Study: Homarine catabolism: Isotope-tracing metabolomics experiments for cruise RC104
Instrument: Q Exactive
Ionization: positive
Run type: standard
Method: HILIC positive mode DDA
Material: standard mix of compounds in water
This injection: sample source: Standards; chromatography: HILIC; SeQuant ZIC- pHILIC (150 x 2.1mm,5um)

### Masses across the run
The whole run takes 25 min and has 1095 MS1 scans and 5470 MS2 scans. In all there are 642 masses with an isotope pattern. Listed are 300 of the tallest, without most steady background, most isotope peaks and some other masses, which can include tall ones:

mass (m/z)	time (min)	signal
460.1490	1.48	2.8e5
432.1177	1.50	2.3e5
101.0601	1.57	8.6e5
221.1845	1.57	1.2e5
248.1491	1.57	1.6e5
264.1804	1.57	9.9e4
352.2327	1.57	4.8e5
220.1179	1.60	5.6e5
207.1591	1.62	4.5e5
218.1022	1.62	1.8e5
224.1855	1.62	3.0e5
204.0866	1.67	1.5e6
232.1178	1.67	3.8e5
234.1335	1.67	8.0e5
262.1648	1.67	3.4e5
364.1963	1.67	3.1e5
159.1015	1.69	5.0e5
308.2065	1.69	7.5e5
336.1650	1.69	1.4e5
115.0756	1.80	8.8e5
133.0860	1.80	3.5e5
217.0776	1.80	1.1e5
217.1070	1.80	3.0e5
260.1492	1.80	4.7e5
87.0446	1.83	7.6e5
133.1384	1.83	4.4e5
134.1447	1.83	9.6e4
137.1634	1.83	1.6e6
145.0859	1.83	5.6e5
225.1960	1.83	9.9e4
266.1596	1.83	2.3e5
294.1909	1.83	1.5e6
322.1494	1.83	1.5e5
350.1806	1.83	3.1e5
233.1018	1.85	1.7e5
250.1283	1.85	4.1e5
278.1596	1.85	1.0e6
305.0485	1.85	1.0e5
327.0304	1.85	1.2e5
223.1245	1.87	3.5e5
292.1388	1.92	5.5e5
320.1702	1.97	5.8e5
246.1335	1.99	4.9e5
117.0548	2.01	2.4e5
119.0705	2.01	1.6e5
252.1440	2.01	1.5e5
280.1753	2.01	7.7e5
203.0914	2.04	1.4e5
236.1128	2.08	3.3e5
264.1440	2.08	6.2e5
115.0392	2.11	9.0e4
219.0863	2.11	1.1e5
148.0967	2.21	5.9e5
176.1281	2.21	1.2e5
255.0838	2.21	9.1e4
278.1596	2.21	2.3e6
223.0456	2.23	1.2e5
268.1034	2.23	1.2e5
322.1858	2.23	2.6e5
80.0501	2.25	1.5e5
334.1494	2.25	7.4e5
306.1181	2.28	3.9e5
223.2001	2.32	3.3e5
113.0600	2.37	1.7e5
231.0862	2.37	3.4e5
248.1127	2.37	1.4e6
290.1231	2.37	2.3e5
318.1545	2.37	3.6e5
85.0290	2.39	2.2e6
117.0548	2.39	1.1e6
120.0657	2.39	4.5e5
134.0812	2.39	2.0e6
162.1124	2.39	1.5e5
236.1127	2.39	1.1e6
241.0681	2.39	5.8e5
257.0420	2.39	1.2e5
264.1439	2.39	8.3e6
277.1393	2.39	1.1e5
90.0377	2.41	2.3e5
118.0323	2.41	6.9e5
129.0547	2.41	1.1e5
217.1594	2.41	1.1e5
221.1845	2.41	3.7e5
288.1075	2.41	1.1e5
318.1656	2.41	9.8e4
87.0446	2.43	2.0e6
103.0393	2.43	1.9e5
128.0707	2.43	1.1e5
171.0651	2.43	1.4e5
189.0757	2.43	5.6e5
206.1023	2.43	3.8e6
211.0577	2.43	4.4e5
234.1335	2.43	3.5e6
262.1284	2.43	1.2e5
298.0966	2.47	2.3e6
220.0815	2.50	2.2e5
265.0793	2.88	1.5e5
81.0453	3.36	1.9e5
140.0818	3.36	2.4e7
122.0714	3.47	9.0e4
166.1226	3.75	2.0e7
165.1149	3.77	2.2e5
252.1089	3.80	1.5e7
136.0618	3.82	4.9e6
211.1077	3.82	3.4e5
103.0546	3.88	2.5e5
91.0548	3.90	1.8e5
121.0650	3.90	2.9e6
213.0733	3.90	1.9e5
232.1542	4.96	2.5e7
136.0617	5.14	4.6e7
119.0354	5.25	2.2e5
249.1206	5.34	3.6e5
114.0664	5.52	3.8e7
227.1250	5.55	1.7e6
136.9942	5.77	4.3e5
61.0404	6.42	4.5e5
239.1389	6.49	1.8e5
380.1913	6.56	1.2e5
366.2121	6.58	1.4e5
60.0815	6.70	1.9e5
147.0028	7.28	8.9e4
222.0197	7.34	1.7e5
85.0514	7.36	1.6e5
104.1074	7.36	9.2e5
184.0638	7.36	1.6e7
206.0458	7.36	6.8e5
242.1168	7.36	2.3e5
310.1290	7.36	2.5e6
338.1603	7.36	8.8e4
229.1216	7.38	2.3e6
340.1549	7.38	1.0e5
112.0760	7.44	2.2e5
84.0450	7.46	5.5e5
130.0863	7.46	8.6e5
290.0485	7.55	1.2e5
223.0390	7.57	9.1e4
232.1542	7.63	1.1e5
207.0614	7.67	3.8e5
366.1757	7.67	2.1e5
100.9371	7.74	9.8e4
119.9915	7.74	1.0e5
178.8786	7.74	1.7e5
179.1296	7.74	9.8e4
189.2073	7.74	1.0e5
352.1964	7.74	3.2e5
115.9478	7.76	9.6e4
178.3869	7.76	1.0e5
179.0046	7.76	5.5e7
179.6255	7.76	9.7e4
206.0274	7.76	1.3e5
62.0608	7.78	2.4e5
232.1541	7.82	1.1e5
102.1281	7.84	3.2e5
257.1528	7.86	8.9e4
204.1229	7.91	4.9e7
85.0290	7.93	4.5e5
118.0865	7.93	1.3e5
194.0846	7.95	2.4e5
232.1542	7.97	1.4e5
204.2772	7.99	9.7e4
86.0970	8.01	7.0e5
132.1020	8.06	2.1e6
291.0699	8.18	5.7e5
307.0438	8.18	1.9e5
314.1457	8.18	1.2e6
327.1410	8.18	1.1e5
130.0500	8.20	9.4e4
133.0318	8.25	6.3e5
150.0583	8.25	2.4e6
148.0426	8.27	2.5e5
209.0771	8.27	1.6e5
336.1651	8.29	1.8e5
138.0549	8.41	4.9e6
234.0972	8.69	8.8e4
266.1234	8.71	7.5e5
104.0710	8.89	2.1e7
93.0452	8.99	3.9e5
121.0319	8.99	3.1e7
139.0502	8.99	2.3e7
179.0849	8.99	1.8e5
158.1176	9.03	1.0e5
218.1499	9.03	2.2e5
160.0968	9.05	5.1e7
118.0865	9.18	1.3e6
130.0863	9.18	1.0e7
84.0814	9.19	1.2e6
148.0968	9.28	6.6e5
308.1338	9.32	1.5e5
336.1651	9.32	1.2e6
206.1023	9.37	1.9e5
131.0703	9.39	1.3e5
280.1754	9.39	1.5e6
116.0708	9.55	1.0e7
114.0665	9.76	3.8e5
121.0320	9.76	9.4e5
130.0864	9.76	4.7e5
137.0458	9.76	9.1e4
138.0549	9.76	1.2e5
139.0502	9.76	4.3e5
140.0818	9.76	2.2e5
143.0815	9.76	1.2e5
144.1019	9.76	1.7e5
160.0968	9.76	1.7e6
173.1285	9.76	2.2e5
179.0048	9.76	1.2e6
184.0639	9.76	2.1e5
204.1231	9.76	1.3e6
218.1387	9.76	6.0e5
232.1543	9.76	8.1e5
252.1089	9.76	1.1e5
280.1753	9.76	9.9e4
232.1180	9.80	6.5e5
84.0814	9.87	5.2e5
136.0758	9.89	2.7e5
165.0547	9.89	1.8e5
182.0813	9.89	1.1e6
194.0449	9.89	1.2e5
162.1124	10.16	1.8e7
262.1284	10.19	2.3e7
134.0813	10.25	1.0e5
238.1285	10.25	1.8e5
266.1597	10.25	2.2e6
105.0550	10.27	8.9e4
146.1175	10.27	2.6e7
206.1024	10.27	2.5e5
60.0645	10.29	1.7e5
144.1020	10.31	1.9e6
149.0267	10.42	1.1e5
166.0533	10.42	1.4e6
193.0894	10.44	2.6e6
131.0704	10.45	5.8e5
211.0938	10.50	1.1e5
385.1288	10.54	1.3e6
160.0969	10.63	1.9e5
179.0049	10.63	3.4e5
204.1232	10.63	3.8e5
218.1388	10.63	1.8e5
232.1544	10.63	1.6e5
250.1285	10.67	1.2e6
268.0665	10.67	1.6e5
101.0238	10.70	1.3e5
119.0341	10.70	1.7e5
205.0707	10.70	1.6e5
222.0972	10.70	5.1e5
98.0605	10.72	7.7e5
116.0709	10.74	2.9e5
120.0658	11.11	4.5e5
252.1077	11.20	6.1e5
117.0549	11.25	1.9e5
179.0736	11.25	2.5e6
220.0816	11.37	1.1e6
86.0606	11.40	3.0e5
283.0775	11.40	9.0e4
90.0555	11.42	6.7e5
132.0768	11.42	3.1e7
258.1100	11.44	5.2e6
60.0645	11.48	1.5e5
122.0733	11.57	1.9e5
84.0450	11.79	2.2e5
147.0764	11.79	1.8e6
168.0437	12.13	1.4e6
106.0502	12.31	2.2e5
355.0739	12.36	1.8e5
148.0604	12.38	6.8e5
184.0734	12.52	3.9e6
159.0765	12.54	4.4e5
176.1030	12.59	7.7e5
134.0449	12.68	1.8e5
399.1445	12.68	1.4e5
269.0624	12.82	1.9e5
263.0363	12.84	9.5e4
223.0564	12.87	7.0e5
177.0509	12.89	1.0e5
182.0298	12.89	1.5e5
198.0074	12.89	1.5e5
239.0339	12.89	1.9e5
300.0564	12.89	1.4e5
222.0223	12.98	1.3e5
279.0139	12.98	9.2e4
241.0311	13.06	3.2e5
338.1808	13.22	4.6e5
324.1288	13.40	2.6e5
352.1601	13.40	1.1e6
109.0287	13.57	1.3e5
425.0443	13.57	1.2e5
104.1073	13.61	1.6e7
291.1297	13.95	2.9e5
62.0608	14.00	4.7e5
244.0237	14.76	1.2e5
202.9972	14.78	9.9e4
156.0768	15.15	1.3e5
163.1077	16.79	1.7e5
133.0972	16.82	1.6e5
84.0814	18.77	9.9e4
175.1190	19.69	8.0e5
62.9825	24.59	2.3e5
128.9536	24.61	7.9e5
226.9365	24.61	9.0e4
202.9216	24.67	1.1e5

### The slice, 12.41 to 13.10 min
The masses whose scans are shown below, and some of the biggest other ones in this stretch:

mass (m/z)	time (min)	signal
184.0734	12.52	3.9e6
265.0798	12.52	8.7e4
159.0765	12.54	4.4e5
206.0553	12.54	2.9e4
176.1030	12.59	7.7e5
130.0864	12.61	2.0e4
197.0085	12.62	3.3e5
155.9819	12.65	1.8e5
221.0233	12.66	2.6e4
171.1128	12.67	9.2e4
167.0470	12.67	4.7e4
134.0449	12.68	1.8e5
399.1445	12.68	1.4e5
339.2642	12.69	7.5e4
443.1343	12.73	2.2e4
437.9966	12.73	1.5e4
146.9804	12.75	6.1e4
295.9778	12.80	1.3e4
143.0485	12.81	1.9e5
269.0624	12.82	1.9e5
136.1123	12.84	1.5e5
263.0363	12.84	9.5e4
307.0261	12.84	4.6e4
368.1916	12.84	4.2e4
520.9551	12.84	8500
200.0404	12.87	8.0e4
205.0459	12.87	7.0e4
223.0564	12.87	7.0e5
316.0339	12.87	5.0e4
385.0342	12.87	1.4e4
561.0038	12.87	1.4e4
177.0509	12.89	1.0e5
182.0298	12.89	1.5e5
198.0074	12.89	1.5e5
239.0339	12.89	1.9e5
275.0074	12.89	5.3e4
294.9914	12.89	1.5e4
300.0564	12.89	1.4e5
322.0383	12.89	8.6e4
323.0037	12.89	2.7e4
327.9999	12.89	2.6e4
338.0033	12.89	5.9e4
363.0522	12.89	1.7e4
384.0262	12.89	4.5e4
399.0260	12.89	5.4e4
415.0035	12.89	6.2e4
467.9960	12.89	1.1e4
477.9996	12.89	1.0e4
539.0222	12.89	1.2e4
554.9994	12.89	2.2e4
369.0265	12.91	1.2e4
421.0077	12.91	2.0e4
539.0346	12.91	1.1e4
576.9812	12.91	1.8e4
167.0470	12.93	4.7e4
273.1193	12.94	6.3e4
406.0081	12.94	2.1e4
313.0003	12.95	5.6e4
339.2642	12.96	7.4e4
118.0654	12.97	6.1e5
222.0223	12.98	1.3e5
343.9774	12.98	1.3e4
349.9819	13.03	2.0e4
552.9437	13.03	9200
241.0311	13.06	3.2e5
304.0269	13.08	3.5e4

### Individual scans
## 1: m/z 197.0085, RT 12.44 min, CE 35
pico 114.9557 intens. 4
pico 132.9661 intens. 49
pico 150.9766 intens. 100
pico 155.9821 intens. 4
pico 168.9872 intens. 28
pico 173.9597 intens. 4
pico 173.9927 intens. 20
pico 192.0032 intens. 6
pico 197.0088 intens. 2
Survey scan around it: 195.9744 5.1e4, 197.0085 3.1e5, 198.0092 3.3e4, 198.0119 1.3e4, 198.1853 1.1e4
Reads as inorganic or metal-containing ion. Confidence 0.80.

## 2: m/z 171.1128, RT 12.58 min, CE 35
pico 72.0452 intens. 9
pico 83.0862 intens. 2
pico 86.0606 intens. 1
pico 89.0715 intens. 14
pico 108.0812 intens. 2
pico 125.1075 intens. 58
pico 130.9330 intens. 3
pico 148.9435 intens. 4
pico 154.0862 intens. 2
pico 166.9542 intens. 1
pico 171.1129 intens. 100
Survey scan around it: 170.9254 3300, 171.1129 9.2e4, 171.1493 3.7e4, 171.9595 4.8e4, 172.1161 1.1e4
C8H15N2O2+; most likely C8H14N2O2 as [M+H]+. No structure assigned. Confidence 0.84. Likely class: Carboxylic acids and derivatives.
Peaks:
- 171.1129: C8H15N2O2+ precursor
- 125.1075: C7H13N2+
- 89.0715: C3H9N2O+
- 72.0452: C3H6NO+

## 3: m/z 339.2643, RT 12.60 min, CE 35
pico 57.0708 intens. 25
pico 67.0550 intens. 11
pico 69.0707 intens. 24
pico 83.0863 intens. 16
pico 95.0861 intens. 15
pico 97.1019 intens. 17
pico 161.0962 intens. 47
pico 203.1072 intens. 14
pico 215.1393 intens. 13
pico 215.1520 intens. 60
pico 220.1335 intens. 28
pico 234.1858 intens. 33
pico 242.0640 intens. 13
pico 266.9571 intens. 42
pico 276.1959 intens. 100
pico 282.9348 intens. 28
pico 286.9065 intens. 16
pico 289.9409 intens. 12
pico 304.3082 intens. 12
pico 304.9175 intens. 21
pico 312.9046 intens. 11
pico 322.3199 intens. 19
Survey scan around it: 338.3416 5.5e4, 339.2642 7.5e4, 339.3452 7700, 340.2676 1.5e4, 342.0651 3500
By mass alone: 161.0962 C11H13O+, 97.1019 C7H13+, 95.0861 C7H11+, 83.0863 C6H11+.

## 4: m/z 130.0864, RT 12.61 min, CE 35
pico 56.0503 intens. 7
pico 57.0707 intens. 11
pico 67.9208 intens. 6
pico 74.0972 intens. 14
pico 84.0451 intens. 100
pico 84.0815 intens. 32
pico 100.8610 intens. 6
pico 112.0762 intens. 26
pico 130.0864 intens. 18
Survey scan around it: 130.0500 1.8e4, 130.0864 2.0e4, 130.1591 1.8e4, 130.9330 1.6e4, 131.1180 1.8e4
C6H12NO2+; most likely C6H11NO2 as [M+H]+. No structure assigned. Confidence 0.79. The spectrum may be mixed.
Peaks:
- 130.0864: C6H12NO2+ precursor
- 112.0762: C6H10NO+
- 84.0815: C5H10N+
- 84.0451: C4H6NO+
- 74.0972: C4H12N+
- 57.0707: C4H9+
- 56.0503: C3H6N+

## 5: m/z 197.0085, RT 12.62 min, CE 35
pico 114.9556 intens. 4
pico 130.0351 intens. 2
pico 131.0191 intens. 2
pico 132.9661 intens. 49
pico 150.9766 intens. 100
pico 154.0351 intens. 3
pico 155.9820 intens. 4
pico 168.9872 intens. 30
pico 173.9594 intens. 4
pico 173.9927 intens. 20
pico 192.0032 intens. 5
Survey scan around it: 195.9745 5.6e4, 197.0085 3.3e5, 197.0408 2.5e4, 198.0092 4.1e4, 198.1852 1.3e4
Reads as inorganic or metal-containing ion. Confidence 0.80.

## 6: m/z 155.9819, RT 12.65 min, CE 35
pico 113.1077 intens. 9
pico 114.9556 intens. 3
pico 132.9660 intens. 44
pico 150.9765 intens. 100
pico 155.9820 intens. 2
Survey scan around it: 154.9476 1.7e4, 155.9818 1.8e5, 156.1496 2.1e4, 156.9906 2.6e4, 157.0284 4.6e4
Reads as inorganic or metal-containing ion. Confidence 0.80.

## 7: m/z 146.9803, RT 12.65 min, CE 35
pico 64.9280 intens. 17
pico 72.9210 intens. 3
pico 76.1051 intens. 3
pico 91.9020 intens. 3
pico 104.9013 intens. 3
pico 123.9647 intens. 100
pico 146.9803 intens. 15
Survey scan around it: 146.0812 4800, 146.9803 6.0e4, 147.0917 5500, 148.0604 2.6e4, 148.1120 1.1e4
Reads as inorganic or metal-containing ion. Confidence 0.65.

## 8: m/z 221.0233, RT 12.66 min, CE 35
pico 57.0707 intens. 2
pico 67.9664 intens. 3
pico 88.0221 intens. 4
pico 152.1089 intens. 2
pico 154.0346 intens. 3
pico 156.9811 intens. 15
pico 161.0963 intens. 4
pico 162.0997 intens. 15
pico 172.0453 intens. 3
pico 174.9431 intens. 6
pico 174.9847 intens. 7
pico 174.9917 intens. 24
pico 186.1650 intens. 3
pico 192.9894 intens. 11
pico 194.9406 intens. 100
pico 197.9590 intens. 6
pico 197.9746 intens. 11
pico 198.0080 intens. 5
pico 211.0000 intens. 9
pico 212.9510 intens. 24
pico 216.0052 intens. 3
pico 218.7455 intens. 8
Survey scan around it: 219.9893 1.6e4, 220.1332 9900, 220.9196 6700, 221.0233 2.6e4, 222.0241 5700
Reads as inorganic or metal-containing ion. Confidence 0.80.

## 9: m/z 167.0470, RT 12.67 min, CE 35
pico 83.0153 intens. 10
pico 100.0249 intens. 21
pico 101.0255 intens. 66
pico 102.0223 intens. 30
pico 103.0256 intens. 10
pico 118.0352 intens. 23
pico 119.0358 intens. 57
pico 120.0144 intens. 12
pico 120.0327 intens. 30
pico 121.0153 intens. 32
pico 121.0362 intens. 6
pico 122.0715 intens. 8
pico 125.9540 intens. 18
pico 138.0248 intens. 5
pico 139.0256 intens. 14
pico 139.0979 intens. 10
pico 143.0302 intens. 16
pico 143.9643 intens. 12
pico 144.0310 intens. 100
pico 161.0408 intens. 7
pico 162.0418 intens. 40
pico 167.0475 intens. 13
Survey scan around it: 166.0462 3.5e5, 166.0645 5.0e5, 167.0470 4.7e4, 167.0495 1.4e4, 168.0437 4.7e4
No annotation. The spectrum may be mixed.

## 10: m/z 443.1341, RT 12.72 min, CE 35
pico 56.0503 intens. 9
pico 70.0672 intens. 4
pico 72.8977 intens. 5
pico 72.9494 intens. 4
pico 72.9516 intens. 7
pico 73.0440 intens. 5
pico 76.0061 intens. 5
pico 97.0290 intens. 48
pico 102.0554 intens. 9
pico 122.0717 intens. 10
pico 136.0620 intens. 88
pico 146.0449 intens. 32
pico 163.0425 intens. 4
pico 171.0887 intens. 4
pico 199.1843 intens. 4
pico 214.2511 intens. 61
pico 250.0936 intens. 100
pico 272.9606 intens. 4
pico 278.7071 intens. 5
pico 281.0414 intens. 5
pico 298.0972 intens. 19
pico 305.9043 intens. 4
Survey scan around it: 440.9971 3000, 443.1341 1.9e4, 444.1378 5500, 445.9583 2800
Ion formula probably C16H23N6O7S+. Confidence 0.87.
Peaks:
- 281.0414: C11H9N2O7+
- 171.0887: C6H11N4O2+
- 163.0425: C6H11O3S+
- 146.0449: C5H8NO4+
- 136.0620: C5H6N5+
- 122.0717: C6H8N3+
- 102.0554: C4H8NO2+
- 97.0290: C5H5O2+
- 56.0503: C3H6N+

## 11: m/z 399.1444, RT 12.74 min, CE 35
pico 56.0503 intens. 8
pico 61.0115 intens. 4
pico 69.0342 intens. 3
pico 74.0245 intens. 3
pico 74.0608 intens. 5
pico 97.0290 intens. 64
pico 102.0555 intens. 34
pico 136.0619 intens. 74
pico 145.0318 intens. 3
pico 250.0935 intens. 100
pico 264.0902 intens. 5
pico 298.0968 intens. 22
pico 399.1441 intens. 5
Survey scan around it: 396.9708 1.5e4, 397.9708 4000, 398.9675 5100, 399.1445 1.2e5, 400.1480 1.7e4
C15H22N6O5S, seen as [M+H]+. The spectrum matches S-adenosyl-L-methionine, C[S+](CCC(N)C(=O)[O-])CC1OC(n2cnc3c(N)ncnc32)C(O)C1O (MSI level 2).
Peaks:
- 399.1441: C15H23N6O5S+ precursor
- 264.0902: C10H18NO5S+ (piece *C1OC(C[S+](C)CCC(N)C(=O)[O-])C(O)C1O)
- 250.0935: C10H12N5O3+ (piece *CC1OC(n2cnc3c(N)ncnc32)C(O)C1O)
- 145.0318: C6H9O2S+
- 136.0619: C5H6N5+ protonated adenine
- 102.0555: C4H8NO2+
- 97.0290: C5H5O2+
- 74.0608: C3H8NO+
- 74.0245: C2H4NO2+
- 69.0342: C4H5O+
- 61.0115: C2H5S+
- 56.0503: C3H6N+

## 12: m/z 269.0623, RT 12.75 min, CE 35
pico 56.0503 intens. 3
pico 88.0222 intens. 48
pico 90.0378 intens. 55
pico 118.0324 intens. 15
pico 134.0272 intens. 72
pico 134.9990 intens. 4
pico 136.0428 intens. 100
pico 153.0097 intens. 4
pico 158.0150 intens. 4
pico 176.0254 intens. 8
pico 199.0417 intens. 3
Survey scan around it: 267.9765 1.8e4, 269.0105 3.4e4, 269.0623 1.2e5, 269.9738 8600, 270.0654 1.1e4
Neutral formula C8H16N2O4S2 ([M+H]+); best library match Homocystine, SMILES NC(CCSSCCC(N)C(=O)O)C(=O)O.
Peaks:
- 136.0428: C4H10NO2S+ (piece *SCCC(N)C(=O)O)
- 134.0272: C4H8NO2S+ (piece *SCCC(N)C(=O)O)
- 118.0324: C4H8NOS+
- 90.0378: C3H8NS+
- 88.0222: C3H6NS+
- 56.0503: C3H6N+

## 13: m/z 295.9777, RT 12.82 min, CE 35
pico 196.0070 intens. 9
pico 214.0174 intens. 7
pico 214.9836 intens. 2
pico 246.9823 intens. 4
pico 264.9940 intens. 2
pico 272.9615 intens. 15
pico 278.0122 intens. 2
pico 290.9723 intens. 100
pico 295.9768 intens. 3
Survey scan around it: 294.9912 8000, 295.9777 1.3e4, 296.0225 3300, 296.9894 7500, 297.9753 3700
Reads as inorganic or metal-containing ion. Confidence 0.65.

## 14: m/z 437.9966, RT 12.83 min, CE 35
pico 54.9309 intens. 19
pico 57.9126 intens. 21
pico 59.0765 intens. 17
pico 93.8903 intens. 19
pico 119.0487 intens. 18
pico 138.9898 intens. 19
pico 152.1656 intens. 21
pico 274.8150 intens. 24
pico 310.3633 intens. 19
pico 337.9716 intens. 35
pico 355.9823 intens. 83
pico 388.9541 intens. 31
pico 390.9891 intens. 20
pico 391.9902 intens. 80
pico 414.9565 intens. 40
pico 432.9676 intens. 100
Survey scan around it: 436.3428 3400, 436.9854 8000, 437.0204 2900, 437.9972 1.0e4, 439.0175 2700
Reads as inorganic or metal-containing ion. Confidence 0.65.

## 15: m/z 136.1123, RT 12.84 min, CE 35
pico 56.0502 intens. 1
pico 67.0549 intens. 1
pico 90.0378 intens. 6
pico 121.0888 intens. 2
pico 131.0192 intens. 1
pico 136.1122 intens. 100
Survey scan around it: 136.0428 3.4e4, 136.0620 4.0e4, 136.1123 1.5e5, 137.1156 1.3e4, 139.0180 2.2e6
Ion formula C9H14N+; adduct and structure open. A better scan would help confirm this.

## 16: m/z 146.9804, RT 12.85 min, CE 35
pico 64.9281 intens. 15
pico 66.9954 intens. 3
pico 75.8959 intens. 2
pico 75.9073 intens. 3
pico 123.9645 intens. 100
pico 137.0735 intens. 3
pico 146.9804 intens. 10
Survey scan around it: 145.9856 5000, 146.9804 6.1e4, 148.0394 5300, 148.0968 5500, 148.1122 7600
Reads as inorganic or metal-containing ion. Confidence 0.65.

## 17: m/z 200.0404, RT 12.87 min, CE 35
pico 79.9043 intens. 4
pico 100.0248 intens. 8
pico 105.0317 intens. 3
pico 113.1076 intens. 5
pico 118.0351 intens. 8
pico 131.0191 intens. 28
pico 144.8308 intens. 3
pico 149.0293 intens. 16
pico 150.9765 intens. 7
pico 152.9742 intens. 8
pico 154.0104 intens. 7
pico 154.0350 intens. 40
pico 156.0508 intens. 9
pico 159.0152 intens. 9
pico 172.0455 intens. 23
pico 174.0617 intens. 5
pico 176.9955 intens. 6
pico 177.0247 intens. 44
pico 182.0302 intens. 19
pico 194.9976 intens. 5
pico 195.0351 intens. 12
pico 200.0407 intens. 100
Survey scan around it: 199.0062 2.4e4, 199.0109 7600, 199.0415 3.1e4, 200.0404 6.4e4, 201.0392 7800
Precursor loses H2O to 182.0302, CO to 172.0455, CO2 to 156.0508, CH2O2 to 154.0350.

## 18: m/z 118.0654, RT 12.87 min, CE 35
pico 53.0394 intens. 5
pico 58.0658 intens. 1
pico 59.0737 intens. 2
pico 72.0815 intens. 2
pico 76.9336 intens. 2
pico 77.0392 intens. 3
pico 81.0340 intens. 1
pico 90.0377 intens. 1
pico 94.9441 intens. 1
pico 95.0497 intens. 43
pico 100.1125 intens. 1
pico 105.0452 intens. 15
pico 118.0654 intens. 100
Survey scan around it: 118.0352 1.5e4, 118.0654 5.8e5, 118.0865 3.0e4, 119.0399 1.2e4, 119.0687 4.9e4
Ion formula probably C8H8N+.

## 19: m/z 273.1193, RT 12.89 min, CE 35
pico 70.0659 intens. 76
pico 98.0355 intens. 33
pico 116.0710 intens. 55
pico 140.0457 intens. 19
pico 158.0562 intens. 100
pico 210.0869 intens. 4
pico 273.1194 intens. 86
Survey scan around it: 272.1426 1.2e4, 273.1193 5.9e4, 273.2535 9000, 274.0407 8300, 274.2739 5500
C10H17N4O5+; most likely C10H16N4O5 as [M+H]+. No structure assigned. Confidence 0.96.
Peaks:
- 273.1194: C10H17N4O5+ precursor
- 158.0562: C5H8N3O3+
- 140.0457: C5H6N3O2+
- 116.0710: C5H10NO2+
- 98.0355: C3H4N3O+
- 70.0659: C4H8N+
Candidates for C10H16N4O5 [M+H]+, with the chance of each:
- 0.21 NC(CCCN=C1NC(=O)C(CC(=O)O)N1)C(=O)O (in silico)
- 0.79 none of these

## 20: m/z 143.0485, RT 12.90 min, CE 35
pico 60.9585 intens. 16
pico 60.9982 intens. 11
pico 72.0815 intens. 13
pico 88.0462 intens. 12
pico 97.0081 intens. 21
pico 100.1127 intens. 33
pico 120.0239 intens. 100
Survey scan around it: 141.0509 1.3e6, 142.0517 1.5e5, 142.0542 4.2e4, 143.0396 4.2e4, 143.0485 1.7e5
Precursor loses C2H6O to 97.0081.

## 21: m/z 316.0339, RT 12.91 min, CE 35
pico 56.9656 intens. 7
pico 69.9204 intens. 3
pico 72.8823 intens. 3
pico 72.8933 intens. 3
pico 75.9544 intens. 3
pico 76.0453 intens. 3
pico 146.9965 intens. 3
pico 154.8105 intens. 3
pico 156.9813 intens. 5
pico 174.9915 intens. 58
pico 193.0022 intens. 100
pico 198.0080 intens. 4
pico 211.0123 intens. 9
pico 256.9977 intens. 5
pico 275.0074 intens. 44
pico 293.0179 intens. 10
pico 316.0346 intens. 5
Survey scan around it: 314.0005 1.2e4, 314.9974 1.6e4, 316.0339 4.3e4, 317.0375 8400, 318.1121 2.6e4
Probably not a sample metabolite as such: calcium adduct ion, CaC10H14NO8+. Confidence 0.78.

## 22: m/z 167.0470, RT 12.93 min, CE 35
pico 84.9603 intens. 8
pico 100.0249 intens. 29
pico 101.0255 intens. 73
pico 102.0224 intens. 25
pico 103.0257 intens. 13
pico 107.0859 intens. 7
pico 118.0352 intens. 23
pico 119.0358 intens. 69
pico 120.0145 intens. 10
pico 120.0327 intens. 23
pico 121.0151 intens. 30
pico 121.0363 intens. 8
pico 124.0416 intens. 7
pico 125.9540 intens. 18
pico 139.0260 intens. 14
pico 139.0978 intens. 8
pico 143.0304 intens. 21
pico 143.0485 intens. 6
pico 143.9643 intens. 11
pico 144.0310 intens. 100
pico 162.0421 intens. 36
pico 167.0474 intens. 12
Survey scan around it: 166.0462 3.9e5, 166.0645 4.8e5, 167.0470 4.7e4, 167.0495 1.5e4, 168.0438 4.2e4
No annotation. The spectrum may be mixed.

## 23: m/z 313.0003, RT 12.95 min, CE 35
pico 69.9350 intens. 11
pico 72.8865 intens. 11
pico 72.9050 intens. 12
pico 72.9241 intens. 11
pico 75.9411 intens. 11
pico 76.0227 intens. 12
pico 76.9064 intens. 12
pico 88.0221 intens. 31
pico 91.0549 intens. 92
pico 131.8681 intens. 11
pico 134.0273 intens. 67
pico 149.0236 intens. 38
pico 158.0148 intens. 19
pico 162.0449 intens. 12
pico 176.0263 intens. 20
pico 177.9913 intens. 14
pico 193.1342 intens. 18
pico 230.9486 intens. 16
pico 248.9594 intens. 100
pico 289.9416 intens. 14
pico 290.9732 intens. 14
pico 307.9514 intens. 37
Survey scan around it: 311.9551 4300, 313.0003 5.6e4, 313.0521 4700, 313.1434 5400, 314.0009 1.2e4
By mass alone: 149.0236 C8H5O3+, 91.0549 C7H7+. Commonly read as 149.0236 (phthalate), 91.0549 (benzyl or tropylium), though other structures fit.

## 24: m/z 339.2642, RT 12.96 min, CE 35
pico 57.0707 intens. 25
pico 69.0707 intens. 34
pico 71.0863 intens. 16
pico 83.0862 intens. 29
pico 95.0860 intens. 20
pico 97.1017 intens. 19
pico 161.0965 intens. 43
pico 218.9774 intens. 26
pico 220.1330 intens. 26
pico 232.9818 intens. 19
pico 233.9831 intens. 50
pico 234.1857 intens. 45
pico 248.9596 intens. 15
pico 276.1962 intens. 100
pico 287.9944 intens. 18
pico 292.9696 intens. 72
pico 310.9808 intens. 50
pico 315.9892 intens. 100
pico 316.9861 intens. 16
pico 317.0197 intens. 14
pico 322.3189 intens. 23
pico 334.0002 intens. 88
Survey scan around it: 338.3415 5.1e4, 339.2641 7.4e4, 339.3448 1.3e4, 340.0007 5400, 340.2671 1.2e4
By mass alone: 97.1017 C7H13+, 95.0860 C7H11+, 83.0862 C6H11+.

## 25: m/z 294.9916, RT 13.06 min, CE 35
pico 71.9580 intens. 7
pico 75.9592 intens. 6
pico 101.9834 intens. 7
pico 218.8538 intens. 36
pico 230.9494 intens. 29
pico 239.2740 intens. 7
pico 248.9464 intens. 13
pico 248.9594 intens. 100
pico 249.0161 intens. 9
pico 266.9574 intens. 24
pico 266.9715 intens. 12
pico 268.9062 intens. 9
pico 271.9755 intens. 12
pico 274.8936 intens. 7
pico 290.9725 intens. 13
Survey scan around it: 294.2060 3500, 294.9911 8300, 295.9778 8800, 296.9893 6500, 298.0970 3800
Reads as inorganic or metal-containing ion. Confidence 0.65.

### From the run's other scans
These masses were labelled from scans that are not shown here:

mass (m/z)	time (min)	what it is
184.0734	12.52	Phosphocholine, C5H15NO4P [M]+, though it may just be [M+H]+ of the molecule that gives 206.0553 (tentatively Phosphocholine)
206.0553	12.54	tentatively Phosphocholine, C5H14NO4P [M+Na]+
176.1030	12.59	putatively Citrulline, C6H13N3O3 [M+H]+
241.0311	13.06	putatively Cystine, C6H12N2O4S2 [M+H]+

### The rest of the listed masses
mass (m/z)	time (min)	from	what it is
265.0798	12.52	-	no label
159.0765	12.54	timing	probably [M+H-NH3]+ of the molecule that gives 176.1030 (putatively Citrulline)
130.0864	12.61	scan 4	probably C6H11NO2 [M+H]+ (the spectrum may be mixed)
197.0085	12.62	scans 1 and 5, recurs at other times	probably an inorganic or metal-containing ion (perhaps background, or a peak's tail)
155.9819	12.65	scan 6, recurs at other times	probably an inorganic or metal-containing ion (perhaps background, or a peak's tail)
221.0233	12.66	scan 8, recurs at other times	probably an inorganic or metal-containing ion (perhaps background, or a peak's tail)
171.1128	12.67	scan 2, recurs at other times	probably C8H14N2O2 [M+H]+ (perhaps background, or a peak's tail)
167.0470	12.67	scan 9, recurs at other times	no label (perhaps background, or a peak's tail)
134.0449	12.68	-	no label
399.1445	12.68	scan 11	putatively S-adenosyl-L-methionine, C15H22N6O5S [M+H]+
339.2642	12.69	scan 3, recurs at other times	no label (perhaps background, or a peak's tail)
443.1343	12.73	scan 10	tentatively C16H23N6O7S+
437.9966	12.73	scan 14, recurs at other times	probably an inorganic or metal-containing ion (perhaps background, or a peak's tail)
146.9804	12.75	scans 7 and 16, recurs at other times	probably an inorganic or metal-containing ion (perhaps background, or a peak's tail)
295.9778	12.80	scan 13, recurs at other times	probably an inorganic or metal-containing ion (perhaps background, or a peak's tail)
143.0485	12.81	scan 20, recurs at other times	no label (perhaps background, or a peak's tail)
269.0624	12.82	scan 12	putatively Homocystine, C8H16N2O4S2 [M+H]+
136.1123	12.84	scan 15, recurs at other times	probably C9H14N+ (perhaps background, or a peak's tail)
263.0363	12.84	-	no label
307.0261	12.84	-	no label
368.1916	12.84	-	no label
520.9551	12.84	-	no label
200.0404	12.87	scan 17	no label
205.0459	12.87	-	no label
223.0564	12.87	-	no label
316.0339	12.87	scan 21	probably a calcium adduct ion
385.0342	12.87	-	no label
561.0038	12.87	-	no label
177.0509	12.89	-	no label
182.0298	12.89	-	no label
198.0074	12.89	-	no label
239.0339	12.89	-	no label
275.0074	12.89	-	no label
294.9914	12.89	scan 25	probably an inorganic or metal-containing ion
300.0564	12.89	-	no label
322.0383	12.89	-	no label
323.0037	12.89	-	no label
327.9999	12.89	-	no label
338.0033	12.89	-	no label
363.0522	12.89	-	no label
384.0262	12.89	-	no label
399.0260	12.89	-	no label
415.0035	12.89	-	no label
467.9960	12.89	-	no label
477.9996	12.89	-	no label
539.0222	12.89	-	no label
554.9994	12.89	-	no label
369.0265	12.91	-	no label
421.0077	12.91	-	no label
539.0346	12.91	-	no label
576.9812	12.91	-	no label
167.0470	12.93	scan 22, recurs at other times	no label (perhaps background, or a peak's tail)
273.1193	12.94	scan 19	probably C10H16N4O5 [M+H]+
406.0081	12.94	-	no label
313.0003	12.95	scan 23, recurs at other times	no label (perhaps background, or a peak's tail)
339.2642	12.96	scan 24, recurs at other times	no label (perhaps background, or a peak's tail)
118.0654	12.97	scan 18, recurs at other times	tentatively C8H8N+ (perhaps background, or a peak's tail)
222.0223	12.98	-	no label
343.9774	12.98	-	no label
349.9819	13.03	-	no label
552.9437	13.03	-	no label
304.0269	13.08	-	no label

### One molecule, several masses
- At 12.59 min, 2 masses probably come from one molecule, putatively Citrulline (C6H13N3O3): 176.1030 [M+H]+ and 159.0765 [M+H-NH3]+.